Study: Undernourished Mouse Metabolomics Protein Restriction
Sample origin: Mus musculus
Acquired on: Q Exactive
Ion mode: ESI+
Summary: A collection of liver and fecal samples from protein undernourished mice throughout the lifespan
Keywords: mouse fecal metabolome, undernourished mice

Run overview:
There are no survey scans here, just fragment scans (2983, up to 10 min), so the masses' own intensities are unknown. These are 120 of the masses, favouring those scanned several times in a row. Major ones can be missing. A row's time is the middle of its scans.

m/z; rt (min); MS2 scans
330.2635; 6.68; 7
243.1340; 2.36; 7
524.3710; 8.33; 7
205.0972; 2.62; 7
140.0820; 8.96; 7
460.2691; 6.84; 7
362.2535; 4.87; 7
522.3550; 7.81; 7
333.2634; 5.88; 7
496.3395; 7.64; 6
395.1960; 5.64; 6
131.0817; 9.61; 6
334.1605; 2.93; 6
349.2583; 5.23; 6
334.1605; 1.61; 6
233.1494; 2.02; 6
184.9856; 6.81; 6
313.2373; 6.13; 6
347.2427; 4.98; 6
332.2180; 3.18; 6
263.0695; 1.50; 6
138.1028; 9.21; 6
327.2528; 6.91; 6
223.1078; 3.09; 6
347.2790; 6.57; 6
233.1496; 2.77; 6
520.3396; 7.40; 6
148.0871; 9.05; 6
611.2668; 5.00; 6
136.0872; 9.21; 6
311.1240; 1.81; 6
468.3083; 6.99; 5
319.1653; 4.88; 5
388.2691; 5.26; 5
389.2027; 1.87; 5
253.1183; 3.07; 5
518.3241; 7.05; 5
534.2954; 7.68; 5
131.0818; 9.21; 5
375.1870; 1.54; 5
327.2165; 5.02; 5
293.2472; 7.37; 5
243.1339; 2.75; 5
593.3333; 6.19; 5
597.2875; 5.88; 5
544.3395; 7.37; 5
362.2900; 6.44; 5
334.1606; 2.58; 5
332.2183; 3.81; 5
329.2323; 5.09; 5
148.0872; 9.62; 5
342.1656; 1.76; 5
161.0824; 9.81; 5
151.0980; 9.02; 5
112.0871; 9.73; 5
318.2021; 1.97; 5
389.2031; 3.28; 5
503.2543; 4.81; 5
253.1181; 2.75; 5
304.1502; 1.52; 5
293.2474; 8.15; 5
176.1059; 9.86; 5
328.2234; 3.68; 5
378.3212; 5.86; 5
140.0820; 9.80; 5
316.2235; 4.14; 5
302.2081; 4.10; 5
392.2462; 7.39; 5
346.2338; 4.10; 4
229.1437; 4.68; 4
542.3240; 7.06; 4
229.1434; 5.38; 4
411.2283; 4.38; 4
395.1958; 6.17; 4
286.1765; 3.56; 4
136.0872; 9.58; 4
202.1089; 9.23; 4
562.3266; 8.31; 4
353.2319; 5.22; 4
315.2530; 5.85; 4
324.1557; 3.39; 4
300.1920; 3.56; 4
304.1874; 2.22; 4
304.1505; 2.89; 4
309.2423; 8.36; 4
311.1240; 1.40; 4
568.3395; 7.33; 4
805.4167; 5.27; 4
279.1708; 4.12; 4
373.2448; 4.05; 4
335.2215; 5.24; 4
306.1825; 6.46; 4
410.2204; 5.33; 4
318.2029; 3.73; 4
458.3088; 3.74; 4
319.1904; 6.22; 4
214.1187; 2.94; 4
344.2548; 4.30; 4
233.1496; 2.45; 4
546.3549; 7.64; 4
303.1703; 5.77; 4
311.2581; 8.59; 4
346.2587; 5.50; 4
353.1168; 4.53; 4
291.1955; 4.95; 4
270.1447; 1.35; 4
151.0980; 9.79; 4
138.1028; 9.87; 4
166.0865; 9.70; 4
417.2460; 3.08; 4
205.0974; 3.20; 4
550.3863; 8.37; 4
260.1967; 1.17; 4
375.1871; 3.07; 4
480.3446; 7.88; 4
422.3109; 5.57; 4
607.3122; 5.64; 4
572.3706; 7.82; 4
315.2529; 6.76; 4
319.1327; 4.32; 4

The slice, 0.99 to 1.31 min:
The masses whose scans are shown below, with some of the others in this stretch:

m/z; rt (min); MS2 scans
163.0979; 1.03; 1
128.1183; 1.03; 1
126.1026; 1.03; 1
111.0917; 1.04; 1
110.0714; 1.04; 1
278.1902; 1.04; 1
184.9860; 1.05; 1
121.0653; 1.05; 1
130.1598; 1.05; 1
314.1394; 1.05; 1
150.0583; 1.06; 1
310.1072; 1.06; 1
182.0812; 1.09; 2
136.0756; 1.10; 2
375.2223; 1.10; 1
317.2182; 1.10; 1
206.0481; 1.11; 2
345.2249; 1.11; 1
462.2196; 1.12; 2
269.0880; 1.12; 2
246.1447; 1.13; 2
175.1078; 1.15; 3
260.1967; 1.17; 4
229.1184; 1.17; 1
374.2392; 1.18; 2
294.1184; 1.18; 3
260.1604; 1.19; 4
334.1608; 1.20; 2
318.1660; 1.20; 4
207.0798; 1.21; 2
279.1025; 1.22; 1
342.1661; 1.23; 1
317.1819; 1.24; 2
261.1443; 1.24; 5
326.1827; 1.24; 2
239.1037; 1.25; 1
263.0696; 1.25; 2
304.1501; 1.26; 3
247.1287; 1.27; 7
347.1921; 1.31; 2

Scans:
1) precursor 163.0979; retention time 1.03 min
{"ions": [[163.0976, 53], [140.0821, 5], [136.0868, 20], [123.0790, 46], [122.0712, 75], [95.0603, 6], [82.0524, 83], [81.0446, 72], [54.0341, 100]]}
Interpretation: Ion formula C8H11N4+; adduct and structure open.
Annotated peaks: 163.0976 C8H11N4+ (precursor) | 136.0868 C7H10N3+ (HCN lost) | 123.0790 C6H9N3+• | 122.0712 C6H8N3+ (C2H3N lost) | 95.0603 C5H7N2+ (C3H4N2 lost) | 81.0446 C4H5N2+ (C4H6N2 lost) | 54.0341 C3H4N+ (C5H7N3 lost)

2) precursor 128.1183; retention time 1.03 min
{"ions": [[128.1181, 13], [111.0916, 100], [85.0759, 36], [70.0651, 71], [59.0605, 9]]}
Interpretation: Ion formula C6H14N3+; adduct and structure open.
Possible structures for C6H13N3 [M+H]+ (probability): 10% 2-(2-methyl-4,5-dihydroimidazol-1-yl)ethanamine, CC1=NCCN1CCN | 90% not listed
Annotated peaks: 128.1181 C6H14N3+ (precursor) | 111.0916 C6H11N2+ (NH3 lost) | 85.0759 C4H9N2+ (C2H5N lost) | 70.0651 C4H8N+ (C2H6N2 lost) | 59.0605 C2H7N2+ (C4H7N lost)

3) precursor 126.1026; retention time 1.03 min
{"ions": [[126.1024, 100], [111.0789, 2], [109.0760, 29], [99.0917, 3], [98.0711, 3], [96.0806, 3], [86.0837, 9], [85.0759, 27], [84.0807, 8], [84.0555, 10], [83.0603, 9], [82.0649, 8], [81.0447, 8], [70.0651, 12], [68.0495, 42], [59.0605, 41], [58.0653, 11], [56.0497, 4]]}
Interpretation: Ion formula C6H12N3+; adduct and structure open.
Annotated peaks: 126.1024 C6H12N3+ (precursor) | 109.0760 C6H9N2+ (NH3 lost) | 99.0917 C5H11N2+ (HCN lost) | 98.0711 C4H8N3+ (C2H4 lost) | 85.0759 C4H9N2+ (C2H3N lost) | 84.0807 C5H10N+ (CH2N2 lost) | 84.0555 C3H6N3+ (C3H6 lost) | 83.0603 C4H7N2+ (C2H5N lost) | 82.0649 C5H8N+ (CH4N2 lost) | 81.0447 C4H5N2+ (C2H7N lost) | 70.0651 C4H8N+ (C2H4N2 lost) | 68.0495 C4H6N+ (C2H6N2 lost) | 59.0605 C2H7N2+ (C4H5N lost) | 58.0653 C3H8N+ (C3H4N2 lost) | 56.0497 C3H6N+ (C3H6N2 lost)

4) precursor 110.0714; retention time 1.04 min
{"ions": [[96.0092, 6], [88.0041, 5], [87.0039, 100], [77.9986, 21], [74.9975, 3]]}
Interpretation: Ion formula C5H8N3+; adduct and structure open. A better scan would help confirm this. Some main peaks are unassigned, so the spectrum may be mixed.

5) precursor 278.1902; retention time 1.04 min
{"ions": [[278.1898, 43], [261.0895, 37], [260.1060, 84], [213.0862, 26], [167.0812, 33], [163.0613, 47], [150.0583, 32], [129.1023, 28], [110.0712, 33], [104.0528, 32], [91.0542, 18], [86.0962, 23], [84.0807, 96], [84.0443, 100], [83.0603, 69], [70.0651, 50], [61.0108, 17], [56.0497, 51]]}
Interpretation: Ion formula C20H24N+; adduct and structure open. A better scan would help confirm this. Some main peaks are unassigned, so the spectrum may be mixed.

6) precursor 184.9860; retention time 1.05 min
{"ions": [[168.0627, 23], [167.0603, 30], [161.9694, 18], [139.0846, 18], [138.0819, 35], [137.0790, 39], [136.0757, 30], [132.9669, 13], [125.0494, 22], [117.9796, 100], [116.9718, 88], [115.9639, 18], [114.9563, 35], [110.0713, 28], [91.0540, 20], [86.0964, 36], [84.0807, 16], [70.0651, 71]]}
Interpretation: Reads as siloxane background ion. A better scan would help confirm this.

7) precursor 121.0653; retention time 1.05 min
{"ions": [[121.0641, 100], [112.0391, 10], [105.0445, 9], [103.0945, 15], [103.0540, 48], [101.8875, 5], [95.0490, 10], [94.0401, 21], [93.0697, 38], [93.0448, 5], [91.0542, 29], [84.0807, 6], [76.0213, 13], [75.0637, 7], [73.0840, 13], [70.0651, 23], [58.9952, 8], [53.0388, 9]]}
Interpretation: Losses from the precursor: H2O to 103.0540, CO to 93.0697, CH2O to 91.0542. Fragments with one fitting formula: 103.0540 C8H7+, 95.0490 C6H7O+, 94.0401 C4H4N3+, 93.0697 C7H9+, 93.0448 C5H5N2+, 91.0542 C7H7+, 53.0388 C4H5+. No confident formula. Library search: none.

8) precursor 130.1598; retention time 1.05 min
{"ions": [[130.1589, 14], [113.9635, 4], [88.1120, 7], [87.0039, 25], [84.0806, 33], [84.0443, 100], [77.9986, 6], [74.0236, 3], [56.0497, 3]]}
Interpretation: Fragments with one fitting formula: 88.1120 C5H14N+. No confident formula. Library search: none.

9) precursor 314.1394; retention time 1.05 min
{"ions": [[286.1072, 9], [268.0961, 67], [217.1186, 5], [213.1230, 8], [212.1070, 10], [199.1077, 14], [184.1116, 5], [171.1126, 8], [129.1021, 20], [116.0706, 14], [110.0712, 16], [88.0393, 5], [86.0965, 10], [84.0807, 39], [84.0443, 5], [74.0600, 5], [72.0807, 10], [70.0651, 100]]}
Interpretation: Coumarin 314, CCOC(=O)c1cc2cc3c4c(c2oc1=O)CCCN4CCC3 or a close isomer (C18H19NO4, [M+H]+). Class: Coumarins and derivatives.
Possible structures for C18H19NO4 [M+H]+ (probability): 34% Coumarin 314, CCOC(=O)c1cc2cc3c4c(c2oc1=O)CCCN4CCC3 | 66% not listed
Annotated peaks: 286.1072 C16H16NO4+ (C2H4 lost) | 268.0961 C16H14NO3+ (C2H6O lost) | 212.1070 C14H14NO+ (C4H6O3 lost) | 184.1116 C13H14N+ (C5H6O4 lost) | 116.0706 C5H10NO2+ (C13H10O2 lost) | 88.0393 C3H6NO2+ | 86.0965 C5H12N+ | 84.0807 C5H10N+ | 84.0443 C4H6NO+ | 74.0600 C3H8NO+ | 72.0807 C4H10N+ | 70.0651 C4H8N+

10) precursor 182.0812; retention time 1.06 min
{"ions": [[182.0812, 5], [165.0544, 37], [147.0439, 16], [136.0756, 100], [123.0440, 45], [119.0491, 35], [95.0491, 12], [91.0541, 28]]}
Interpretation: Ion formula C9H12NO3+; adduct and structure open. Class: Carboxylic acids and derivatives.
Annotated peaks: 182.0812 C9H12NO3+ (precursor) | 165.0544 C9H9O3+ (NH3 lost) | 147.0439 C9H7O2+ (H2O + NH3 lost) | 136.0756 C8H10NO+ (CH2O2 lost) | 123.0440 C7H7O2+ (C2H5NO lost) | 119.0491 C8H7O+ (CH5NO2 lost) | 95.0491 C6H7O+ (C3H5NO2 lost) | 91.0541 C7H7+ (C2H5NO3 lost)

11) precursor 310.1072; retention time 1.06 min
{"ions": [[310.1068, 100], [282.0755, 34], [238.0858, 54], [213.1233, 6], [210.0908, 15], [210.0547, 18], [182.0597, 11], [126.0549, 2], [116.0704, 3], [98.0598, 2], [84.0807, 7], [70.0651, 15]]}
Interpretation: Level 4: C18H15NO4 | [M+H]+.
Annotated peaks: 310.1068 C18H16NO4+ (precursor) | 282.0755 C16H12NO4+ (C2H4 lost) | 238.0858 C15H12NO2+ (C3H4O2 lost) | 210.0908 C14H12NO+ (C4H4O3 lost) | 210.0547 C13H8NO2+ (C5H8O2 lost) | 182.0597 C12H8NO+ (C6H8O3 lost) | 70.0651 C4H8N+

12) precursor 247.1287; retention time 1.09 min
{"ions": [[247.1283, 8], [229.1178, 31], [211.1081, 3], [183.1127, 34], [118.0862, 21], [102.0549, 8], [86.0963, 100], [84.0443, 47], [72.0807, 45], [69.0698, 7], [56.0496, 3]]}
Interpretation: Likely formula C10H18N2O5 ([M+H]+, ion C10H19N2O5+). Class: Carboxylic acids and derivatives.
Possible structures for C10H18N2O5 [M+H]+ (probability): 14% Ile-Asp, CCC(C)C(N)C(=O)NC(CC(=O)O)C(=O)O | 12% Leu-Asp, CC(C)CC(N)C(=O)NC(CC(=O)O)C(=O)O | 3% Asp-Ile, CCC(C)C(NC(=O)C(N)CC(=O)O)C(=O)O | 71% not listed
Annotated peaks: 247.1283 C10H19N2O5+ (precursor) | 229.1178 C10H17N2O4+ (H2O lost) | 183.1127 C9H15N2O2+ (CH2O2 + H2O lost) | 118.0862 C5H12NO2+ (C5H7NO3 lost) | 102.0549 C4H8NO2+ (C6H11NO3 lost) | 86.0963 C5H12N+ (C5H7NO5 lost) | 84.0443 C4H6NO+ (C6H13NO4 lost) | 72.0807 C4H10N+ (C6H9NO5 lost) | 69.0698 C5H9+ (C5H10N2O5 lost)

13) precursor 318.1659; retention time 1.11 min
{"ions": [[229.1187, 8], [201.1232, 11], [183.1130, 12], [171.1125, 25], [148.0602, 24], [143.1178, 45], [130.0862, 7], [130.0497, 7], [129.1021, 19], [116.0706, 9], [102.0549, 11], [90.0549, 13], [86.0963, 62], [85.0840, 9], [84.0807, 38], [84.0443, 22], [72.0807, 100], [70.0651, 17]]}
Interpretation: Likely formula C13H23N3O6 ([M+H]+, ion C13H24N3O6+).
Possible structures for C13H23N3O6 [M+H]+ (probability): 22% Val-Ala-Glu, CC(NC(=O)C(N)C(C)C)C(=O)NC(CCC(=O)O)C(=O)O | 78% not listed
Annotated peaks: 229.1187 C10H17N2O4+ (C3H7NO2 lost) | 201.1232 C9H17N2O3+ (C4H7NO3 lost) | 183.1130 C9H15N2O2+ (C4H9NO4 lost) | 171.1125 C8H15N2O2+ (C5H9NO4 lost) | 148.0602 C5H10NO4+ (C8H14N2O2 lost) | 143.1178 C7H15N2O+ (C6H9NO5 lost) | 130.0862 C6H12NO2+ (C7H12N2O4 lost) | 130.0497 C5H8NO3+ (C8H16N2O3 lost) | 129.1021 C6H13N2O+ (C7H11NO5 lost) | 116.0706 C5H10NO2+ | 102.0549 C4H8NO2+ | 90.0549 C3H8NO2+ | 86.0963 C5H12N+ | 84.0807 C5H10N+ | 84.0443 C4H6NO+ | 72.0807 C4H10N+ | 70.0651 C4H8N+

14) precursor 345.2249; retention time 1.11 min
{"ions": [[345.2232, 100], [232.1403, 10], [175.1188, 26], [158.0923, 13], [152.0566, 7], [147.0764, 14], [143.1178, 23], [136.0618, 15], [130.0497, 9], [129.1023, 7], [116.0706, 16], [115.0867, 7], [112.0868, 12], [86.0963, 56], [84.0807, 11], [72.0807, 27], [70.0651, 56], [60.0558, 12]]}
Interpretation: Tentatively Gly-Ile-Arg, CCC(C)C(NC(=O)CN)C(=O)NC(CCCN=C(N)N)C(=O)O or a related isomer (C14H28N6O4, [M+H]+). Class: Polypeptides.
Annotated peaks: 345.2232 C14H29N6O4+ (precursor) | 232.1403 C8H18N5O3+ (C6H11NO lost) | 175.1188 C6H15N4O2+ (C8H14N2O2 lost) | 158.0923 C6H12N3O2+ (C8H17N3O2 lost) | 152.0566 C5H6N5O+ | 147.0764 C5H11N2O3+ (C9H18N4O lost) | 143.1178 C7H15N2O+ | 136.0618 C5H6N5+ | 130.0497 C5H8NO3+ | 129.1023 C6H13N2O+ | 116.0706 C5H10NO2+ | 115.0867 C5H11N2O+ | 112.0868 C5H10N3+ | 86.0963 C5H12N+ | 84.0807 C5H10N+ | 72.0807 C4H10N+ | 70.0651 C4H8N+

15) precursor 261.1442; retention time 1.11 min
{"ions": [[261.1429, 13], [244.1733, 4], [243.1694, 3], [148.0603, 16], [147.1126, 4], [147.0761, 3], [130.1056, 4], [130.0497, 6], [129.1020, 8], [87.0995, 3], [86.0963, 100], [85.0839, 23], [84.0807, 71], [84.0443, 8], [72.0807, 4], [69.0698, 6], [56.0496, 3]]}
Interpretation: Level 3: C11H20N2O5 | [M+H]+ | Leu-Glu or isomer | CC(C)CC(N)C(=O)NC(CCC(=O)O)C(=O)O.
Annotated peaks: 261.1429 C11H21N2O5+ (precursor) | 148.0603 C5H10NO4+ (C6H11NO lost) | 147.1126 C6H15N2O2+ (C5H6O3 lost) | 147.0761 C5H11N2O3+ (C6H10O2 lost) | 130.0497 C5H8NO3+ (C6H13NO2 lost) | 129.1020 C6H13N2O+ (C5H8O4 lost) | 86.0963 C5H12N+ (C6H9NO5 lost) | 84.0807 C5H10N+ (C6H11NO5 lost) | 84.0443 C4H6NO+ (C7H15NO4 lost) | 72.0807 C4H10N+ (C7H11NO5 lost) | 69.0698 C5H9+ (C6H12N2O5 lost)

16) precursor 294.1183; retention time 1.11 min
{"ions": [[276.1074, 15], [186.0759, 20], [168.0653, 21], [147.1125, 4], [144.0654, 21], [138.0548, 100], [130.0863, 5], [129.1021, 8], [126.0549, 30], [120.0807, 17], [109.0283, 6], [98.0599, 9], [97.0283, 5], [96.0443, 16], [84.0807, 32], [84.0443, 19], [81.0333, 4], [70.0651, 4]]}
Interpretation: Likely N-Acetylmuramic Acid, CC(=O)NC1C(O)OC(CO)C(O)C1OC(C)C(=O)O or a close isomer (C11H19NO8, [M+H]+). Class: Organooxygen compounds.
Possible structures for C11H19NO8 [M+H]+ (probability): 62% N-Acetylmuramic Acid, CC(=O)NC1C(O)OC(CO)C(O)C1OC(C)C(=O)O | 38% not listed
Annotated peaks: 276.1074 C11H18NO7+ (H2O lost) | 186.0759 C8H12NO4+ (C3H8O4 lost) | 168.0653 C8H10NO3+ | 144.0654 C6H10NO3+ (C5H10O5 lost) | 138.0548 C7H8NO2+ | 130.0863 C6H12NO2+ (C5H8O6 lost) | 126.0549 C6H8NO2+ (C5H12O6 lost) | 120.0807 C8H10N+ | 109.0283 C6H5O2+ | 98.0599 C5H8NO+ (C6H12O7 lost) | 97.0283 C5H5O2+ (C6H15NO6 lost) | 96.0443 C5H6NO+ (C6H14O7 lost) | 84.0807 C5H10N+ | 84.0443 C4H6NO+ | 81.0333 C5H5O+ | 70.0651 C4H8N+

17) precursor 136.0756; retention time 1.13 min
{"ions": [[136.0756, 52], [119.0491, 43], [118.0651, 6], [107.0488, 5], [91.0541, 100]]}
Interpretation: Ion formula C8H10NO+; adduct and structure open. Possibly formed in the source.
Annotated peaks: 136.0756 C8H10NO+ (precursor) | 119.0491 C8H7O+ (NH3 lost) | 118.0651 C8H8N+ (H2O lost) | 107.0488 C7H7O+ (CH3N lost) | 91.0541 C7H7+ (CH3NO lost)

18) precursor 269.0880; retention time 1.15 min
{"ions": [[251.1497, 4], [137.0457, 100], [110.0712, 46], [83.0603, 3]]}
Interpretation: Tentatively Inosine, O=c1nc[nH]c2c1ncn2C1OC(CO)C(O)C1O (C10H12N4O5, [M+H]+). A better scan would help confirm this.
Possible structures for C10H12N4O5 [M+H]+ (probability): 65% Inosine, O=c1nc[nH]c2c1ncn2C1OC(CO)C(O)C1O | 3% Allopurinol riboside, OCC1OC(n2ncc3c(O)ncnc32)C(O)C1O | 32% not listed
Annotated peaks: 137.0457 C5H5N4O+ (C5H8O4 lost) | 110.0712 C5H8N3+ (C5H5NO5 lost)

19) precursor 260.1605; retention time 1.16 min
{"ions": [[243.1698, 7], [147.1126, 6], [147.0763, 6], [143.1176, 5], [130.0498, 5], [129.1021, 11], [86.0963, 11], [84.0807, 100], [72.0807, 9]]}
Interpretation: Likely formula C11H21N3O4 ([M+H]+, ion C11H22N3O4+).
Annotated peaks: 147.1126 C6H15N2O2+ (C5H7NO2 lost) | 147.0763 C5H11N2O3+ (C6H11NO lost) | 143.1176 C7H15N2O+ (C4H7NO3 lost) | 130.0498 C5H8NO3+ (C6H14N2O lost) | 129.1021 C6H13N2O+ (C5H9NO3 lost) | 86.0963 C5H12N+ (C6H10N2O4 lost) | 84.0807 C5H10N+ (C6H12N2O4 lost) | 72.0807 C4H10N+ (C7H12N2O4 lost)

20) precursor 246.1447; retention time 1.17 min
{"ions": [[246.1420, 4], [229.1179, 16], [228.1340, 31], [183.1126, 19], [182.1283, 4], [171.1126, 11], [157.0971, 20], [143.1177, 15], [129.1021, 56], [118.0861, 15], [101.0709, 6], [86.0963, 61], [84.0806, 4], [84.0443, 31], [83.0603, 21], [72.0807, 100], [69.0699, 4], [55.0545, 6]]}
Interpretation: Likely formula C10H19N3O4 ([M+H]+, ion C10H20N3O4+). Class: Carboxylic acids and derivatives.
Annotated peaks: 246.1420 C10H20N3O4+ (precursor) | 229.1179 C10H17N2O4+ (NH3 lost) | 228.1340 C10H18N3O3+ (H2O lost) | 183.1126 C9H15N2O2+ (CH5NO2 lost) | 182.1283 C9H16N3O+ (CH2O2 + H2O lost) | 171.1126 C8H15N2O2+ (C2H5NO2 lost) | 157.0971 C7H13N2O2+ (C3H7NO2 lost) | 143.1177 C7H15N2O+ (C3H5NO3 lost) | 129.1021 C6H13N2O+ (C4H7NO3 lost) | 118.0861 C5H12NO2+ (C5H8N2O2 lost) | 101.0709 C4H9N2O+ (C6H11NO3 lost) | 86.0963 C5H12N+ (C5H8N2O4 lost) | 84.0443 C4H6NO+ (C6H14N2O3 lost) | 83.0603 C4H7N2+ (C6H13NO4 lost) | 72.0807 C4H10N+ (C6H10N2O4 lost) | 55.0545 C4H7+ (C6H13N3O4 lost)

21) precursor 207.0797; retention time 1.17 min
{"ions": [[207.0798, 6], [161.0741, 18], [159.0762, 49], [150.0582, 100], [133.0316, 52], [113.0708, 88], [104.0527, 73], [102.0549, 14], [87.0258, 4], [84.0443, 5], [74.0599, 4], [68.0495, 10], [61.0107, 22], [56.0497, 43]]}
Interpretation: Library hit: Glycyl-dl-methionine; C7H14N2O3S; [M+H]+; CSCCC(NC(=O)CN)C(=O)O. Compound class: Organic acids and derivatives > Carboxylic acids and derivatives.
Annotated peaks: 207.0798 C7H15N2O3S+ (precursor) | 161.0741 C6H13N2OS+ (CH2O2 lost) | 159.0762 C6H11N2O3+ (CH4S lost) | 150.0582 C5H12NO2S+ from *NC(CCSC)C(=O)O | 133.0316 C5H9O2S+ from *C(CCSC)C(=O)O | 113.0708 C5H9N2O+ (C2H6O2S lost) | 104.0527 C4H10NS+ (C3H5NO3 lost) | 102.0549 C4H8NO2+ (C3H7NOS lost) | 84.0443 C4H6NO+ (C3H9NO2S lost) | 74.0599 C3H8NO+ (C4H7NO2S lost) | 68.0495 C4H6N+ (C3H9NO3S lost) | 61.0107 C2H5S+ (C5H10N2O3 lost) | 56.0497 C3H6N+ (C4H9NO3S lost)

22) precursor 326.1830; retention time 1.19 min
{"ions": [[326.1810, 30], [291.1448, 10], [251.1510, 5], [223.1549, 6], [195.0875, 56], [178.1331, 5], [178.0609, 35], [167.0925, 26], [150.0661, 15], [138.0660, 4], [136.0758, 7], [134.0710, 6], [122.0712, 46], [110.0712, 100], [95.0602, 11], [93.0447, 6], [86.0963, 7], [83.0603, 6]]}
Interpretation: Likely formula C14H23N5O4 ([M+H]+, ion C14H24N5O4+). Class: Polypeptides.
Possible structures for C14H23N5O4 [M+H]+ (probability): 11% CC(C)CC(NC(=O)C(Cc1cnc[nH]1)NC(=O)CN)C(=O)O | 7% CCC(C)C(NC(=O)C(Cc1cnc[nH]1)NC(=O)CN)C(=O)O | 82% not listed
Annotated peaks: 326.1810 C14H24N5O4+ (precursor) | 291.1448 C14H19N4O3+ (H2O + NH3 lost) | 223.1549 C11H19N4O+ (C3H5NO3 lost) | 195.0875 C8H11N4O2+ (C6H13NO2 lost) | 178.1331 C10H16N3+ (C4H8N2O4 lost) | 178.0609 C8H8N3O2+ (C6H16N2O2 lost) | 167.0925 C7H11N4O+ (C7H13NO3 lost) | 150.0661 C7H8N3O+ (C7H16N2O3 lost) | 138.0660 C6H8N3O+ (C8H16N2O3 lost) | 136.0758 C8H10NO+ (C6H14N4O3 lost) | 134.0710 C7H8N3+ (C7H16N2O4 lost) | 122.0712 C6H8N3+ | 110.0712 C5H8N3+ | 95.0602 C5H7N2+ | 93.0447 C5H5N2+ | 86.0963 C5H12N+ | 83.0603 C4H7N2+

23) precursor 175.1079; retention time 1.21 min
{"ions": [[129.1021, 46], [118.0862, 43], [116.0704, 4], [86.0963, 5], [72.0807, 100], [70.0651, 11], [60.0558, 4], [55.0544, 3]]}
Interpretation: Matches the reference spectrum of Gly-Val. Formula C7H14N2O3, ion [M+H]+, structure C(N)C(O)=NC(C(=O)O)C(C)C.
Annotated peaks: 129.1021 C6H13N2O+ (CH2O2 lost) | 118.0862 C5H12NO2+ (C2H3NO lost) | 116.0704 C5H10NO2+ (C2H5NO lost) | 86.0963 C5H12N+ (C2H3NO3 lost) | 72.0807 C4H10N+ valine immonium | 70.0651 C4H8N+ (C3H7NO3 lost) | 55.0544 C4H7+ (C3H8N2O3 lost)

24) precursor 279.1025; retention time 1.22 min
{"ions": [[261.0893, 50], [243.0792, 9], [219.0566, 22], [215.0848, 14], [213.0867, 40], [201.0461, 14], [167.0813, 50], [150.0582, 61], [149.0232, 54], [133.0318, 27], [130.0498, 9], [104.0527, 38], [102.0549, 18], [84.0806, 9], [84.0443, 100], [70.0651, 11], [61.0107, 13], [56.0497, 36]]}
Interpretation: Fragments with one fitting formula: 130.0498 C5H8NO3+, 102.0549 C4H8NO2+, 84.0806 C5H10N+, 84.0443 C4H6NO+, 70.0651 C4H8N+, 56.0497 C3H6N+. No confident formula. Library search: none.

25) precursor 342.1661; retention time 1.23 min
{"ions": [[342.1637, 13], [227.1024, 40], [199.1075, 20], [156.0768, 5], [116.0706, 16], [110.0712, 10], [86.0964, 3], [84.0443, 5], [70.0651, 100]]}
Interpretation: Likely Pro-Glu-Pro, O=C(O)CCC(NC(=O)C1CCCN1)C(=O)N1CCCC1C(=O)O or a close isomer (C15H23N3O6, [M+H]+). Class: Polypeptides.
Annotated peaks: 342.1637 C15H24N3O6+ (precursor) | 227.1024 C10H15N2O4+ (C5H9NO2 lost) | 199.1075 C9H15N2O3+ (C6H9NO3 lost) | 156.0768 C6H10N3O2+ (C9H14O4 lost) | 116.0706 C5H10NO2+ | 110.0712 C5H8N3+ | 84.0443 C4H6NO+ | 70.0651 C4H8N+

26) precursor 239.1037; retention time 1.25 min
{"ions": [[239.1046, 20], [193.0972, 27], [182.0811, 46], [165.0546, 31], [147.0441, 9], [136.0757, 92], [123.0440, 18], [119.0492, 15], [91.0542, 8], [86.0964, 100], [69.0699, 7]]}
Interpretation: Likely Gly-Tyr, NCC(=O)NC(Cc1ccc(O)cc1)C(=O)O or a close isomer (C11H14N2O4, [M+H]+). Class: Carboxylic acids and derivatives. A better scan would help confirm this.
Annotated peaks: 239.1046 C11H15N2O4+ (precursor) | 193.0972 C10H13N2O2+ (CH2O2 lost) | 182.0811 C9H12NO3+ (C2H3NO lost) | 165.0546 C9H9O3+ (C2H6N2O lost) | 147.0441 C9H7O2+ (C2H8N2O2 lost) | 136.0757 C8H10NO+ (C3H5NO3 lost) | 123.0440 C7H7O2+ (C4H8N2O2 lost) | 119.0492 C8H7O+ (C3H8N2O3 lost) | 91.0542 C7H7+ (C4H8N2O4 lost) | 86.0964 C5H12N+ (C6H3NO4 lost) | 69.0699 C5H9+ (C6H6N2O4 lost)

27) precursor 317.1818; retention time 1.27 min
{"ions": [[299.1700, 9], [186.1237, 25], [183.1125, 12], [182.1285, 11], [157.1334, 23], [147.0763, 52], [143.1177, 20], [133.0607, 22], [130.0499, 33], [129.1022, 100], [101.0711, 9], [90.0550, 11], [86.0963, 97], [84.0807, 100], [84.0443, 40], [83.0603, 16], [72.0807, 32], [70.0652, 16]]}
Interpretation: Likely formula C13H24N4O5 ([M+H]+, ion C13H25N4O5+).
Possible structures for C13H24N4O5 [M+H]+ (probability): 9% Gly-Ile-Gln, CCC(C)C(NC(=O)CN)C(=O)NC(CCC(N)=O)C(=O)O | 5% Gly-Leu-Gln, CC(C)CC(NC(=O)CN)C(=O)NC(CCC(N)=O)C(=O)O | 4% Leu-Ala-Asn, CC(C)CC(N)C(=O)NC(C)C(=O)NC(CC(N)=O)C(=O)O | 82% not listed
Annotated peaks: 186.1237 C8H16N3O2+ (C5H9NO3 lost) | 183.1125 C9H15N2O2+ (C4H10N2O3 lost) | 182.1285 C9H16N3O+ (C4H9NO4 lost) | 157.1334 C8H17N2O+ (C5H8N2O4 lost) | 147.0763 C5H11N2O3+ (C8H14N2O2 lost) | 143.1177 C7H15N2O+ (C6H10N2O4 lost) | 133.0607 C4H9N2O3+ (C9H16N2O2 lost) | 130.0499 C5H8NO3+ (C8H17N3O2 lost) | 129.1022 C6H13N2O+ (C7H12N2O4 lost) | 101.0711 C4H9N2O+ | 90.0550 C3H8NO2+ | 86.0963 C5H12N+ | 84.0807 C5H10N+ | 84.0443 C4H6NO+ | 83.0603 C4H7N2+ | 72.0807 C4H10N+ | 70.0652 C4H8N+

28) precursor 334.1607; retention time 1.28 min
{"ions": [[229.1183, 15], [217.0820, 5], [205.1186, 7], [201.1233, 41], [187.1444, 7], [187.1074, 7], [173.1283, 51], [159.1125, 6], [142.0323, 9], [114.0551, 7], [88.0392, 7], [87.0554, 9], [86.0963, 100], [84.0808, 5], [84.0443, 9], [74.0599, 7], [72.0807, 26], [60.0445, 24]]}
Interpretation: Likely formula C13H23N3O7 ([M+H]+, ion C13H24N3O7+). Class: Polypeptides.
Possible structures for C13H23N3O7 [M+H]+ (probability): 11% Ser-Leu-Asp, CC(C)CC(NC(=O)C(N)CO)C(=O)NC(CC(=O)O)C(=O)O | 3% Ser-Ile-Asp, CCC(C)C(NC(=O)C(N)CO)C(=O)NC(CC(=O)O)C(=O)O | 86% not listed
Annotated peaks: 229.1183 C10H17N2O4+ (C3H7NO3 lost) | 217.0820 C8H13N2O5+ (C5H11NO2 lost) | 205.1186 C8H17N2O4+ (C5H7NO3 lost) | 201.1233 C9H17N2O3+ (C4H7NO4 lost) | 187.1444 C9H19N2O2+ (C4H5NO5 lost) | 187.1074 C8H15N2O3+ (C5H9NO4 lost) | 173.1283 C8H17N2O2+ (C5H7NO5 lost) | 159.1125 C7H15N2O2+ (C6H9NO5 lost) | 114.0551 C5H8NO2+ | 88.0392 C3H6NO2+ | 87.0554 C3H7N2O+ | 86.0963 C5H12N+ | 84.0808 C5H10N+ | 84.0443 C4H6NO+ | 74.0599 C3H8NO+ | 72.0807 C4H10N+ | 60.0445 C2H6NO+

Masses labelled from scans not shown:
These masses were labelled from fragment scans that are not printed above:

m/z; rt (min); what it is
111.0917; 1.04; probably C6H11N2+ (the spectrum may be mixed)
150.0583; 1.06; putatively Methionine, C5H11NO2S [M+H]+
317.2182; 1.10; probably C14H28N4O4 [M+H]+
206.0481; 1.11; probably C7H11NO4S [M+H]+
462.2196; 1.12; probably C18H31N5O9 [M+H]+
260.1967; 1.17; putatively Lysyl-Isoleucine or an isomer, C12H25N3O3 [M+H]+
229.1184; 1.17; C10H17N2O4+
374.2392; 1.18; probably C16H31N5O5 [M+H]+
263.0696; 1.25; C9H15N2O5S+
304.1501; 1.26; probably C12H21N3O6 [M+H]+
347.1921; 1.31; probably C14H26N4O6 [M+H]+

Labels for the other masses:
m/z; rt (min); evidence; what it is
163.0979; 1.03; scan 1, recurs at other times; C8H11N4+ (perhaps background, or a peak's tail)
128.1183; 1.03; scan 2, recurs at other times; C6H14N3+ (perhaps background, or a peak's tail)
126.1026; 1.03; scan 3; C6H12N3+
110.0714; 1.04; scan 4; probably C5H8N3+ (the spectrum may be mixed)
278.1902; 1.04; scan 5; probably C20H24N+ (the spectrum may be mixed)
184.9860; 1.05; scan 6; probably a siloxane background ion
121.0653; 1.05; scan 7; unlabelled
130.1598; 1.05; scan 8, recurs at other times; unlabelled (perhaps background, or a peak's tail)
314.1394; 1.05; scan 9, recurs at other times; Coumarin 314 or an isomer, C18H19NO4 [M+H]+, usually a lab contaminant (perhaps background, or a peak's tail)
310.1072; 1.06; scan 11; probably C18H15NO4 [M+H]+
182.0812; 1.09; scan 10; C9H12NO3+
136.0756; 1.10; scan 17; C8H10NO+
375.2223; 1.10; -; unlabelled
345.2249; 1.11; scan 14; tentatively Gly-Ile-Arg or an isomer, C14H28N6O4 [M+H]+
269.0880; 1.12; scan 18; tentatively Inosine, C10H12N4O5 [M+H]+
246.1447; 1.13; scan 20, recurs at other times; probably C10H19N3O4 [M+H]+ (perhaps background, or a peak's tail)
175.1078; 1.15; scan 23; putatively Gly-Val, C7H14N2O3 [M+H]+
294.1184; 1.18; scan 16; likely N-Acetylmuramic Acid or an isomer, C11H19NO8 [M+H]+
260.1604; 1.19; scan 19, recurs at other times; probably C11H21N3O4 [M+H]+ (perhaps background, or a peak's tail)
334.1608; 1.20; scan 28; probably C13H23N3O7 [M+H]+
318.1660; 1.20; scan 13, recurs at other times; probably C13H23N3O6 [M+H]+ (perhaps background, or a peak's tail)
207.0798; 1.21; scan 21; putatively Glycyl-dl-methionine, C7H14N2O3S [M+H]+
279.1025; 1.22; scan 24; unlabelled
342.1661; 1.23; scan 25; likely Pro-Glu-Pro or an isomer, C15H23N3O6 [M+H]+
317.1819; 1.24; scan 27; probably C13H24N4O5 [M+H]+
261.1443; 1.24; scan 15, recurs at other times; tentatively Leu-Glu or an isomer, C11H20N2O5 [M+H]+ (perhaps background, or a peak's tail)
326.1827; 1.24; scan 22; probably C14H23N5O4 [M+H]+
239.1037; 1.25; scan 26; likely Gly-Tyr or an isomer, C11H14N2O4 [M+H]+
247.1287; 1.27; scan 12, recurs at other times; probably C10H18N2O5 [M+H]+ (perhaps background, or a peak's tail)